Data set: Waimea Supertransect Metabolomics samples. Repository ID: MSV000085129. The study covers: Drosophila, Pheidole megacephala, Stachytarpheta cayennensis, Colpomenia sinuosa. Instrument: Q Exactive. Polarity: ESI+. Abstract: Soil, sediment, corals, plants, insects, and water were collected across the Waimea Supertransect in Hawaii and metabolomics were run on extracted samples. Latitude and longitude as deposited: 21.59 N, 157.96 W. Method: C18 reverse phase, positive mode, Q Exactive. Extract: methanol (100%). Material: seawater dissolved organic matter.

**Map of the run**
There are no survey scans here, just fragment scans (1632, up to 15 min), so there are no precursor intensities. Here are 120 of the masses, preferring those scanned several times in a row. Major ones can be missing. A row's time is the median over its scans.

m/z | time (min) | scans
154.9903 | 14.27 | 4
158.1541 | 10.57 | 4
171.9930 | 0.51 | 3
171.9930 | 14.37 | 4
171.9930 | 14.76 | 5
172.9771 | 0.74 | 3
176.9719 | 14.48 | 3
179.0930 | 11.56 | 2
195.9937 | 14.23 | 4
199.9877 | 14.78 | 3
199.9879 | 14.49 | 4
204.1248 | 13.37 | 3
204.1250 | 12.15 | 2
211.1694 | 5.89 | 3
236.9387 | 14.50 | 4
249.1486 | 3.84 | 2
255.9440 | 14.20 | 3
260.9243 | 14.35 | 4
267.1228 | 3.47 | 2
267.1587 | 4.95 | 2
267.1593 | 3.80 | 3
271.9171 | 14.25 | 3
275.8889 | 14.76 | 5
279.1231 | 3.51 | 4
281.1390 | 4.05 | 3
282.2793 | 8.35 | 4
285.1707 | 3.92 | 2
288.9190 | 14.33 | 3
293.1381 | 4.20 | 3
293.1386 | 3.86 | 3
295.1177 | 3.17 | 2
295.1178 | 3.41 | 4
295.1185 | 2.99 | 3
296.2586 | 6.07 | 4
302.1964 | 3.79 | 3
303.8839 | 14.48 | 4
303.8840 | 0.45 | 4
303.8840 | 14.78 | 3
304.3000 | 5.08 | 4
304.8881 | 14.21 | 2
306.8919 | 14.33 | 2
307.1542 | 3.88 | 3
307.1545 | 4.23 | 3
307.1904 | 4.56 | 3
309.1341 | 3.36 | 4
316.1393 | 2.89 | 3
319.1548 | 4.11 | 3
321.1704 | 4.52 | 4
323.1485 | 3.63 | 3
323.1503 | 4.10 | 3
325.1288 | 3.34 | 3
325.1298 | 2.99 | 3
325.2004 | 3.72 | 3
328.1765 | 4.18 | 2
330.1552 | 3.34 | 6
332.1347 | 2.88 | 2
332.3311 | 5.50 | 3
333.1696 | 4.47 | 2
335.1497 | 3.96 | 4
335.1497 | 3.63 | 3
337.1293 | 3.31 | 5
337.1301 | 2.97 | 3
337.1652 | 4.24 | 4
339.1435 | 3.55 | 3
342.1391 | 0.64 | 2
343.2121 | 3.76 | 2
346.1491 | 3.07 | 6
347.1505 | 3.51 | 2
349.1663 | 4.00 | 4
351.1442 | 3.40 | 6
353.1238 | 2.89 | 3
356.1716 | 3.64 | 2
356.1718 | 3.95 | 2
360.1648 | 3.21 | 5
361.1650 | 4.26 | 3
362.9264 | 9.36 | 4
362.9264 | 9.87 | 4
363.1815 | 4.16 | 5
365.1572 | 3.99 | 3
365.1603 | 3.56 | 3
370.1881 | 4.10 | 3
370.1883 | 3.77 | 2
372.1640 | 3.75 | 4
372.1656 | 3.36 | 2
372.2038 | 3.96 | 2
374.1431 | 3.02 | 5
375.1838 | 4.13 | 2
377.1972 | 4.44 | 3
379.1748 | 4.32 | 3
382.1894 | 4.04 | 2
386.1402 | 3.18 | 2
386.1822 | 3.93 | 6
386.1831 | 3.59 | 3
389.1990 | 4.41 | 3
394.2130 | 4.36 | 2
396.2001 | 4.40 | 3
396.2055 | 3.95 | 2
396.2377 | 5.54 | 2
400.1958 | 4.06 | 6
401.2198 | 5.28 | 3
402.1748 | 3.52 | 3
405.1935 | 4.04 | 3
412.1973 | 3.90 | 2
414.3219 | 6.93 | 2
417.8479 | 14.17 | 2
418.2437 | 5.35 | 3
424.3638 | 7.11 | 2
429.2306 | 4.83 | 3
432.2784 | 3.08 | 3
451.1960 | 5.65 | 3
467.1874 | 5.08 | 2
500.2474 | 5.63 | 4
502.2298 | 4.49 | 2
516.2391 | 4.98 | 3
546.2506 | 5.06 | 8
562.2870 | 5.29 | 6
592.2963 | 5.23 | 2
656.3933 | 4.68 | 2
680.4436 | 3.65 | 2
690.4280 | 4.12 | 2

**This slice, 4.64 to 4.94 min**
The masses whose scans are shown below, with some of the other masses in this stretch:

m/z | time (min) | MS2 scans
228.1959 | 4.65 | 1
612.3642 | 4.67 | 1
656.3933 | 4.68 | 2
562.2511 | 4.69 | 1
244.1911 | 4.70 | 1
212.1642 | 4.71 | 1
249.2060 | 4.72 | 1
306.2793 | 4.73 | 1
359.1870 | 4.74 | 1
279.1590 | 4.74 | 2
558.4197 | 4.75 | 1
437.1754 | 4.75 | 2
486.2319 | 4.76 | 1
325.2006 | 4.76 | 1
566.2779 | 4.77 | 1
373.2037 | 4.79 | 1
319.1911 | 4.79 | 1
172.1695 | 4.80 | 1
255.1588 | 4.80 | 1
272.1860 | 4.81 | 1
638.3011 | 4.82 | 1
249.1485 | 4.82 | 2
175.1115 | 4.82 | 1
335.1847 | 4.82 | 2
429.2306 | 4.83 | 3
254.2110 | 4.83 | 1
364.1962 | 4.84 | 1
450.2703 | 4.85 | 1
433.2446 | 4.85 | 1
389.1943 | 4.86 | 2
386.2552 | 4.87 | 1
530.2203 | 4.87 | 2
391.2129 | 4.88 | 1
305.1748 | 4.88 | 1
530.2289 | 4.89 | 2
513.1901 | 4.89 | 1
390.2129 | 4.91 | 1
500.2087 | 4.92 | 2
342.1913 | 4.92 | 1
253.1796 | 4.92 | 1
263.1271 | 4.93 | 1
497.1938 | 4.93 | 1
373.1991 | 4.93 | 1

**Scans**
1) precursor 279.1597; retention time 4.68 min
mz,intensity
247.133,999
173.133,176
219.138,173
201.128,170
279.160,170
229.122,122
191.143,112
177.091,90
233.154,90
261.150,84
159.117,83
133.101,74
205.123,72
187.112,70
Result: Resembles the [M+H]+ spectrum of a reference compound (CC(C(=O)O)=C1CCC2(C)CCC(=O)C(C)C2C1=O, m/z 265.1434); the precursor differs by +CH2. Ion C16H23O4+, neutral C16H22O4. The scaffold is a hypothesis.
Assigned peaks: m/z 279.160 precursor; m/z 261.150 C16H21O3+; m/z 247.133 C15H19O3+; m/z 233.154 C15H21O2+; m/z 229.122 C15H17O2+; m/z 219.138 C14H19O2+; m/z 205.123 C13H17O2+; m/z 201.128 C14H17O+; m/z 191.143 C13H19O+; m/z 187.112 C13H15O+; m/z 177.091 C11H13O2+; m/z 173.133 C13H17+; m/z 159.117 C12H15+; m/z 133.101 C10H13+

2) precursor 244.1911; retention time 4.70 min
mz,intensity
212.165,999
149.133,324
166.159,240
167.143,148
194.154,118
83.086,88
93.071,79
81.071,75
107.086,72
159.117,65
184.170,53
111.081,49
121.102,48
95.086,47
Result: Ion C13H26NO3+, likely [M+H]+ of C13H25NO3; structure open. Estimated probability 1.00. Class: Fatty Acyls.
Assigned peaks: m/z 212.165 C12H22NO2+; m/z 194.154 C12H20NO+; m/z 184.170 C11H22NO+; m/z 167.143 C11H19O+; m/z 166.159 C11H20N+; m/z 159.117 C12H15+; m/z 149.133 C11H17+; m/z 121.102 C9H13+; m/z 111.081 C7H11O+; m/z 107.086 C8H11+; m/z 95.086 C7H11+; m/z 93.071 C7H9+; m/z 83.086 C6H11+; m/z 81.071 C6H9+

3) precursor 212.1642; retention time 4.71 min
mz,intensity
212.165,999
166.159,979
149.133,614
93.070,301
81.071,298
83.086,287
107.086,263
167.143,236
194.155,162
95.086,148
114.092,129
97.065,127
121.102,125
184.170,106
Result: Ion formula C12H22NO2+; adduct and structure open. Estimated probability 1.00.
Assigned peaks: m/z 212.165 precursor; m/z 194.155 C12H20NO+; m/z 184.170 C11H22NO+; m/z 166.159 C11H20N+; m/z 149.133 C11H17+; m/z 121.102 C9H13+; m/z 114.092 C6H12NO+; m/z 107.086 C8H11+; m/z 97.065 C6H9O+; m/z 95.086 C7H11+; m/z 93.070 C7H9+; m/z 83.086 C6H11+; m/z 81.071 C6H9+

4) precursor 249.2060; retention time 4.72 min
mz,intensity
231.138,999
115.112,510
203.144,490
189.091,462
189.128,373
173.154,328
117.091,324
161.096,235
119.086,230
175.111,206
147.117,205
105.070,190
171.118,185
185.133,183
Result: Best ion formula, uncertain: C13H29O4+. This scan alone may not settle the call. Some main peaks are unassigned, so the spectrum may be mixed.

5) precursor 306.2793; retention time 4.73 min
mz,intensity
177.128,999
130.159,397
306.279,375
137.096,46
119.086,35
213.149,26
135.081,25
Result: Ion C20H36NO+, likely [M+H]+ of C20H35NO; structure open. Estimated probability 0.78. Class: Benzene and substituted derivatives.
Chance of each structure for C20H35NO [M+H]+: 2-tert-butyl-6-[(dibutylamino)methyl]-4-methylphenol, CCCCN(CCCC)Cc1cc(C)cc(C(C)(C)C)c1O (34%); 2-tert-butyl-4-[(dibutylamino)methyl]-6-methylphenol, CCCCN(CCCC)Cc1cc(C)c(O)c(C(C)(C)C)c1 (4%); not listed (62%)
Assigned peaks: m/z 306.279 precursor; m/z 177.128 C12H17O+; m/z 137.096 C9H13O+; m/z 130.159 C8H20N+

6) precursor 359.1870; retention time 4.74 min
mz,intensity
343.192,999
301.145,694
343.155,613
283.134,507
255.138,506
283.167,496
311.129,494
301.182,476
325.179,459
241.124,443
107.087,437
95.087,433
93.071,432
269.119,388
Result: Ion formula C21H27O5+; adduct and structure open. This scan alone may not settle the call. Estimated probability 0.92.
Chance of each structure for C21H26O5 [M+H]+: C=C(C)C1CCC2=CC(CC(C)=CC(=O)C=C(C)C(=O)C1OC)OC2=O (7%); COC1C23OC2CC2C4=C(CCC2(C)C3=CC2OC21C(C)C)C(=O)OC4 (3%); not listed (90%)
Assigned peaks: m/z 343.155 C20H23O5+; m/z 311.129 C19H19O4+; m/z 301.182 C19H25O3+; m/z 301.145 C18H21O4+; m/z 283.134 C18H19O3+; m/z 269.119 C17H17O3+; m/z 255.138 C17H19O2+; m/z 241.124 C16H17O2+; m/z 107.087 C8H11+; m/z 95.087 C7H11+; m/z 93.071 C7H9+

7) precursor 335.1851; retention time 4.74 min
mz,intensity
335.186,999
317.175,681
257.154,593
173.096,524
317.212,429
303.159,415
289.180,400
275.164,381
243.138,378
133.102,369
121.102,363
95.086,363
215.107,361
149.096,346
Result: Ion formula C19H27O5+; adduct and structure open. Estimated probability 1.00.
Assigned peaks: m/z 335.186 precursor; m/z 317.175 C19H25O4+; m/z 303.159 C18H23O4+; m/z 289.180 C18H25O3+; m/z 275.164 C17H23O3+; m/z 257.154 C17H21O2+; m/z 243.138 C16H19O2+; m/z 215.107 C14H15O2+; m/z 173.096 C12H13O+; m/z 149.096 C10H13O+; m/z 133.102 C10H13+; m/z 121.102 C9H13+; m/z 95.086 C7H11+

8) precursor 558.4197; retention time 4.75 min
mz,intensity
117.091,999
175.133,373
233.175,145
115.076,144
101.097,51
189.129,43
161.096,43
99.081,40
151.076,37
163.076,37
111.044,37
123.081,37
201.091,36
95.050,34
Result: Tentatively PPG (9), CC(O)COC(C)COC(C)COC(C)COC(C)COC(C)COC(C)COC(C)COC(C)CO (C27H56O10, [M+NH4]+). Estimated probability 0.54. Class: Organooxygen compounds.
Chance of each structure for C27H56O10 [M+NH4]+: PPG (9), CC(O)COC(C)COC(C)COC(C)COC(C)COC(C)COC(C)COC(C)COC(C)CO (54%); not listed (46%)
Assigned peaks: m/z 233.175 C12H25O4+; m/z 189.129 C13H17O+; m/z 175.133 C9H19O3+; m/z 117.091 C6H13O2+; m/z 115.076 C6H11O2+; m/z 101.097 C6H13O+; m/z 99.081 C6H11O+

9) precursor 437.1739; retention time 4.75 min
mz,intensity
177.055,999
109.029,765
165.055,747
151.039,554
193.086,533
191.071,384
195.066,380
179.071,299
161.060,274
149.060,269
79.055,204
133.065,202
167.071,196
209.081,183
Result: Small ions: 79.055 C6H7+. Ranked ion formulas (unconfirmed): C29H25O4+, score 0.29; C24H26ClN4O2+, score 0.08. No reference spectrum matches.

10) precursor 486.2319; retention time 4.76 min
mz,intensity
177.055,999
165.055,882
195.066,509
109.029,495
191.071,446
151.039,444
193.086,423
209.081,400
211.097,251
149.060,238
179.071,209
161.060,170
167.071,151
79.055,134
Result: Small ions: 109.029 C6H5O2+, 79.055 C6H7+. Ranked ion formulas (unconfirmed): C27H36NO5S+, score 0.31; C23H36NO10+, score 0.19. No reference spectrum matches.

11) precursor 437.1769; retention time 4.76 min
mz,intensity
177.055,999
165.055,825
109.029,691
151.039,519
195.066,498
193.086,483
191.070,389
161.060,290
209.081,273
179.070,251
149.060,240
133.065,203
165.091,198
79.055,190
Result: Small ions: 109.029 C6H5O2+, 79.055 C6H7+. No confident formula. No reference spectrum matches.

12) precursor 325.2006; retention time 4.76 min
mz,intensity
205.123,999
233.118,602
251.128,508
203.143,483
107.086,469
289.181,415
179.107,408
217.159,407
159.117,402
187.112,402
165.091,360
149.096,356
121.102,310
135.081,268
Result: Ion formula C18H29O5+; adduct and structure open. Estimated probability 1.00.
Assigned peaks: m/z 289.181 C18H25O3+; m/z 251.128 C14H19O4+; m/z 217.159 C15H21O+; m/z 205.123 C13H17O2+; m/z 203.143 C14H19O+; m/z 179.107 C11H15O2+; m/z 165.091 C10H13O2+; m/z 159.117 C12H15+; m/z 149.096 C10H13O+; m/z 135.081 C9H11O+; m/z 121.102 C9H13+; m/z 107.086 C8H11+

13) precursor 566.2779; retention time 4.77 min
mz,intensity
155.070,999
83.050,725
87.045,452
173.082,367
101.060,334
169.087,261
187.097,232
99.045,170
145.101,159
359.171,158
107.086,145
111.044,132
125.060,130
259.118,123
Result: Ion C25H44NO13+, likely [M+NH4]+ of C25H40O13; structure open. Estimated probability 0.93. Class: Carboxylic acids and derivatives.
Assigned peaks: m/z 359.171 C17H27O8+; m/z 259.118 C12H19O6+; m/z 187.097 C9H15O4+; m/z 173.082 C8H13O4+; m/z 169.087 C9H13O3+; m/z 155.070 C8H11O3+; m/z 145.101 C11H13+; m/z 125.060 C7H9O2+; m/z 111.044 C6H7O2+; m/z 107.086 C8H11+; m/z 101.060 C5H9O2+; m/z 99.045 C5H7O2+; m/z 87.045 C4H7O2+; m/z 83.050 C5H7O+

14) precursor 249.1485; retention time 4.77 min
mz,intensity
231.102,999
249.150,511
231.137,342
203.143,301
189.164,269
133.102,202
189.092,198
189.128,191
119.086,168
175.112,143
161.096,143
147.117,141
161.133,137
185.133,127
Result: Ion C15H21O3+, likely [M+H]+ of C15H20O3; structure open. Estimated probability 0.84.
Assigned peaks: m/z 249.150 precursor; m/z 203.143 C14H19O+; m/z 189.128 C13H17O+; m/z 189.092 C12H13O2+; m/z 185.133 C14H17+; m/z 175.112 C12H15O+; m/z 161.133 C12H17+; m/z 161.096 C11H13O+; m/z 147.117 C11H15+; m/z 133.102 C10H13+; m/z 119.086 C9H11+

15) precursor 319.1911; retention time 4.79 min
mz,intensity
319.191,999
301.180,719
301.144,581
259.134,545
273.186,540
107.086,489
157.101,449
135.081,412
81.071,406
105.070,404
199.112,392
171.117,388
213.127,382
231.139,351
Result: Ion formula C19H27O4+; adduct and structure open. Estimated probability 1.00.
Assigned peaks: m/z 319.191 precursor; m/z 301.180 C19H25O3+; m/z 273.186 C18H25O2+; m/z 259.134 C16H19O3+; m/z 231.139 C15H19O2+; m/z 199.112 C14H15O+; m/z 171.117 C13H15+; m/z 135.081 C9H11O+; m/z 107.086 C8H11+; m/z 105.070 C8H9+; m/z 81.071 C6H9+

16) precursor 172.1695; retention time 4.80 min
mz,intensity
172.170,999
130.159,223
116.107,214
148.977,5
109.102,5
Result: Ion C10H22NO+, likely [M+H]+ of C10H21NO; structure open. Estimated probability 0.98. Class: Carboxylic acids and derivatives.
Chance of each structure for C10H21NO [M+H]+: N,N-Dibutylacetamide, CCCCN(CCCC)C(C)=O (17%); not listed (83%)
Assigned peaks: m/z 172.170 precursor; m/z 130.159 C8H20N+; m/z 116.107 C6H14NO+

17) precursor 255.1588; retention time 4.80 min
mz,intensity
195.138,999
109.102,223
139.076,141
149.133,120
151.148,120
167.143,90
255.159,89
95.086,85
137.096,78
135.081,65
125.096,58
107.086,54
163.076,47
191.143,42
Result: Ion formula C14H23O4+; adduct and structure open. Estimated probability 0.99.
Assigned peaks: m/z 255.159 precursor; m/z 195.138 C12H19O2+; m/z 191.143 C13H19O+; m/z 167.143 C11H19O+; m/z 151.148 C11H19+; m/z 149.133 C11H17+; m/z 139.076 C8H11O2+; m/z 137.096 C9H13O+; m/z 135.081 C9H11O+; m/z 125.096 C8H13O+; m/z 109.102 C8H13+; m/z 107.086 C8H11+; m/z 95.086 C7H11+

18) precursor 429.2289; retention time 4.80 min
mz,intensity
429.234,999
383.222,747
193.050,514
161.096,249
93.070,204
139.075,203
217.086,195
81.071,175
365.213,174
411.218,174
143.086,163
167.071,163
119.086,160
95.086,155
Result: Mass differences fit H2O to 411.218. Ranked ion formulas (unconfirmed): C25H33O6+, score 0.81. Assuming C25H33O6+: peaks explained: 411.218 C25H31O5+, 383.222 C24H31O4+, 365.213 C24H29O3+, 217.086 C13H13O3+, 193.050 C10H9O4+, 167.071 C9H11O3+, 161.096 C11H13O+, 143.086 C11H11+, 139.075 C8H11O2+, 119.086 C9H11+, 95.086 C7H11+, 93.070 C7H9+, 81.071 C6H9+. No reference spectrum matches.

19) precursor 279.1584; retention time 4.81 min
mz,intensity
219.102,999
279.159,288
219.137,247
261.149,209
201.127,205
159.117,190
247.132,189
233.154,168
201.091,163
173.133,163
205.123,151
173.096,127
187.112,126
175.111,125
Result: Ion formula C16H23O4+; adduct and structure open. Estimated probability 1.00.
Assigned peaks: m/z 279.159 precursor; m/z 261.149 C16H21O3+; m/z 233.154 C15H21O2+; m/z 219.102 C13H15O3+; m/z 205.123 C13H17O2+; m/z 201.127 C14H17O+; m/z 201.091 C13H13O2+; m/z 187.112 C13H15O+; m/z 173.133 C13H17+; m/z 173.096 C12H13O+

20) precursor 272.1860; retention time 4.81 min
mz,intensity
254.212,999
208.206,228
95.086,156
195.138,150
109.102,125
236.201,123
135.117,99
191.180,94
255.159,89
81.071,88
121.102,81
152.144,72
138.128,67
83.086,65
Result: Ion C14H26NO4+, likely [M+NH4]+ of C14H22O4; structure open. Some main peaks are unassigned, so the spectrum may be mixed.

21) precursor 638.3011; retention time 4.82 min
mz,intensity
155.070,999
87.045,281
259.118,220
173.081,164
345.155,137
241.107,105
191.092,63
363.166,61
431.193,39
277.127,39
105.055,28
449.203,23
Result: Likely CC(O)CC(=O)OC(C)CC(=O)OC(C)CC(=O)OC(C)CC(=O)OC(C)CC(=O)OC(C)CC(=O)OC(C)CC(=O)O (C28H44O15, [M+NH4]+). Estimated probability 0.75. Class: Carboxylic acids and derivatives.
Chance of each structure for C28H44O15 [M+NH4]+: CC(O)CC(=O)OC(C)CC(=O)OC(C)CC(=O)OC(C)CC(=O)OC(C)CC(=O)OC(C)CC(=O)OC(C)CC(=O)O (75%); not listed (25%)
Assigned peaks: m/z 363.166 C16H27O9+; m/z 345.155 C16H25O8+; m/z 259.118 C12H19O6+; m/z 241.107 C12H17O5+; m/z 191.092 C8H15O5+; m/z 173.081 C8H13O4+; m/z 155.070 C8H11O3+; m/z 87.045 C4H7O2+

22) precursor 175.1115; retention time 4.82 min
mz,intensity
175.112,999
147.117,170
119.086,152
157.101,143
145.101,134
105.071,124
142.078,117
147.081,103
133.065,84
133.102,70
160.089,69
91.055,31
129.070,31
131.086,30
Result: Ion formula C12H15O+; adduct and structure open. Estimated probability 1.00.
Assigned peaks: m/z 175.112 precursor; m/z 160.089 C11H12O+•; m/z 157.101 C12H13+; m/z 147.117 C11H15+; m/z 147.081 C10H11O+; m/z 145.101 C11H13+; m/z 142.078 C11H10+•; m/z 133.102 C10H13+; m/z 133.065 C9H9O+; m/z 131.086 C10H11+; m/z 129.070 C10H9+; m/z 119.086 C9H11+; m/z 105.071 C8H9+; m/z 91.055 C7H7+

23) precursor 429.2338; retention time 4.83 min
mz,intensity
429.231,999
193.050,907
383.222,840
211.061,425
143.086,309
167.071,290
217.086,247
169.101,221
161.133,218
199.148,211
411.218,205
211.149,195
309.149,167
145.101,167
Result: Small ions: 169.101 C13H13+, 161.133 C12H17+, 145.101 C11H13+, 143.086 C11H11+. No confident formula. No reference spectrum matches.

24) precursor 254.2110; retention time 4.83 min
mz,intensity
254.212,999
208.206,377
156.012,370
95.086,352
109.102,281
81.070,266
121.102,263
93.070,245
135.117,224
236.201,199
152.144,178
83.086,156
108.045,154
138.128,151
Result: Ion formula C15H28NO2+; adduct and structure open. Estimated probability 1.00.
Assigned peaks: m/z 254.212 precursor; m/z 236.201 C15H26NO+; m/z 208.206 C14H26N+; m/z 152.144 C10H18N+; m/z 138.128 C9H16N+; m/z 135.117 C10H15+; m/z 121.102 C9H13+; m/z 109.102 C8H13+; m/z 108.045 C6H6NO+; m/z 95.086 C7H11+; m/z 93.070 C7H9+; m/z 83.086 C6H11+; m/z 81.070 C6H9+

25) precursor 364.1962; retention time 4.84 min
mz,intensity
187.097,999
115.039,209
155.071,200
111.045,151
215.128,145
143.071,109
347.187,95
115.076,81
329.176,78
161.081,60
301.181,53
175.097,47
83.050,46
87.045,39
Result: Ion C16H30NO8+, likely [M+NH4]+ of C16H26O8; structure open. Estimated probability 0.89.
Chance of each structure for C16H26O8 [M+NH4]+: COC(=O)CCCCC(=O)OCCOC(=O)CCCCC(=O)OC (in silico) (13%); COC(=O)CCCCC(=O)COCOC(=O)CCCCC(=O)OC (5%); not listed (82%)
Assigned peaks: m/z 215.128 C11H19O4+; m/z 187.097 C9H15O4+; m/z 175.097 C8H15O4+; m/z 161.081 C7H13O4+; m/z 155.071 C8H11O3+; m/z 143.071 C7H11O3+; m/z 115.076 C6H11O2+; m/z 115.039 C5H7O3+; m/z 111.045 C6H7O2+; m/z 83.050 C5H7O+

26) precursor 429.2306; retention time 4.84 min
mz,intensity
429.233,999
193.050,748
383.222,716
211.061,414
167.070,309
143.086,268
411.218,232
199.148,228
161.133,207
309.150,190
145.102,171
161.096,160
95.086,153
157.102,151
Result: Small ions: 161.133 C12H17+, 157.102 C12H13+, 145.102 C11H13+, 143.086 C11H11+, 95.086 C7H11+. No confident formula. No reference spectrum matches.

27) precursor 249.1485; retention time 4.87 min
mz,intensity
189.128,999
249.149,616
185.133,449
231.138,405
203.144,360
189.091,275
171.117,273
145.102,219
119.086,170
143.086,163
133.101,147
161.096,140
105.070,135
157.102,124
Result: Ion formula C15H21O3+; adduct and structure open. Estimated probability 1.00.
Assigned peaks: m/z 249.149 precursor; m/z 231.138 C15H19O2+; m/z 203.144 C14H19O+; m/z 189.128 C13H17O+; m/z 189.091 C12H13O2+; m/z 185.133 C14H17+; m/z 171.117 C13H15+; m/z 161.096 C11H13O+; m/z 157.102 C12H13+; m/z 145.102 C11H13+; m/z 143.086 C11H11+; m/z 133.101 C10H13+; m/z 119.086 C9H11+; m/z 105.070 C8H9+

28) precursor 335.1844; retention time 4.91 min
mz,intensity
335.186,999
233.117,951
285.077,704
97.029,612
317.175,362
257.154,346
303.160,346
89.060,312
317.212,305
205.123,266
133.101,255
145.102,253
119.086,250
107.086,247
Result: Ion formula C19H27O5+; adduct and structure open. Estimated probability 1.00.
Assigned peaks: m/z 335.186 precursor; m/z 317.175 C19H25O4+; m/z 303.160 C18H23O4+; m/z 257.154 C17H21O2+; m/z 233.117 C14H17O3+; m/z 205.123 C13H17O2+; m/z 145.102 C11H13+; m/z 133.101 C10H13+; m/z 119.086 C9H11+; m/z 107.086 C8H11+; m/z 97.029 C5H5O2+

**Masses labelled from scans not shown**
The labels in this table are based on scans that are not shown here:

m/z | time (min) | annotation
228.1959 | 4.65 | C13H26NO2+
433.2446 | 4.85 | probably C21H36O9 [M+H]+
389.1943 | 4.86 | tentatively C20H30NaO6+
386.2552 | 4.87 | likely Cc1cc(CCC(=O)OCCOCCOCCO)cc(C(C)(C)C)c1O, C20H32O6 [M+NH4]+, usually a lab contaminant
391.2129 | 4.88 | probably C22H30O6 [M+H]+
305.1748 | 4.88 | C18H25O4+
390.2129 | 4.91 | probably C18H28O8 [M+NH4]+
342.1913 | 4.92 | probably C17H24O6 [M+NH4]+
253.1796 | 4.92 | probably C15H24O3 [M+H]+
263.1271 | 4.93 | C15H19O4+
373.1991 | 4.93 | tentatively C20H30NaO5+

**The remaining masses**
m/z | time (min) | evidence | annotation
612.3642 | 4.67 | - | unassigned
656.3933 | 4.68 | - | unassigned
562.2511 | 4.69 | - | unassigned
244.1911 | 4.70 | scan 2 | probably C13H25NO3 [M+H]+
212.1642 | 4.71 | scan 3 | C12H22NO2+
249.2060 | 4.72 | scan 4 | tentatively C13H29O4+ (the spectrum may be mixed)
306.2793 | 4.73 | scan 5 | probably C20H35NO [M+H]+
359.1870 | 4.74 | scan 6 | probably C21H27O5+
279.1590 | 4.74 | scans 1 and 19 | probably C16H22O4 [M+H]+
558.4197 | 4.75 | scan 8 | tentatively PPG (9), C27H56O10 [M+NH4]+, usually a lab contaminant
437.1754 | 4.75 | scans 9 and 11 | unassigned
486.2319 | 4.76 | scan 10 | unassigned
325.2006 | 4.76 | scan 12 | C18H29O5+
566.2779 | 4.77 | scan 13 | probably C25H40O13 [M+NH4]+
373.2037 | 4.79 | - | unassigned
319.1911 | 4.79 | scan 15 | C19H27O4+
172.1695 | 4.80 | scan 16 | probably C10H21NO [M+H]+
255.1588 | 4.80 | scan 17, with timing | probably [M+H]+ of the molecule that gives 272.1860 (C14H22O4)
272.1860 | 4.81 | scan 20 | probably C14H22O4 [M+NH4]+ (the spectrum may be mixed)
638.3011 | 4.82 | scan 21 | likely CC(O)CC(=O)OC(C)CC(=O)OC(C)CC(=O)OC(C)CC(=O)OC(C)CC(=O)OC(C)CC(=O)OC(C)CC(=O)O, C28H44O15 [M+NH4]+, usually a lab contaminant
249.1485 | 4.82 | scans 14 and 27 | probably C15H20O3 [M+H]+
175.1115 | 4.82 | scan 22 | C12H15O+
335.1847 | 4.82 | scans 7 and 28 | C19H27O5+
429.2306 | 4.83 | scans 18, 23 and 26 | unassigned
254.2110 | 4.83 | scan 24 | C15H28NO2+
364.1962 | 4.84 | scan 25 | probably C16H26O8 [M+NH4]+
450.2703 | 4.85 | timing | probably [M+NH4]+ of the molecule that gives 433.2446 (C21H36O9)
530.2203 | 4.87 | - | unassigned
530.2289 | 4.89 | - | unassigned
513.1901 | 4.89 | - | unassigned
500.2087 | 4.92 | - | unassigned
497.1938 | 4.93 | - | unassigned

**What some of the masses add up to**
- At 4.81 min, 2 masses probably come from one molecule, C14H22O4: 272.1860 [M+NH4]+ and 255.1588 [M+H]+.
- At 4.85 min, 2 masses probably come from one molecule, C21H36O9: 433.2446 [M+H]+ and 450.2703 [M+NH4]+.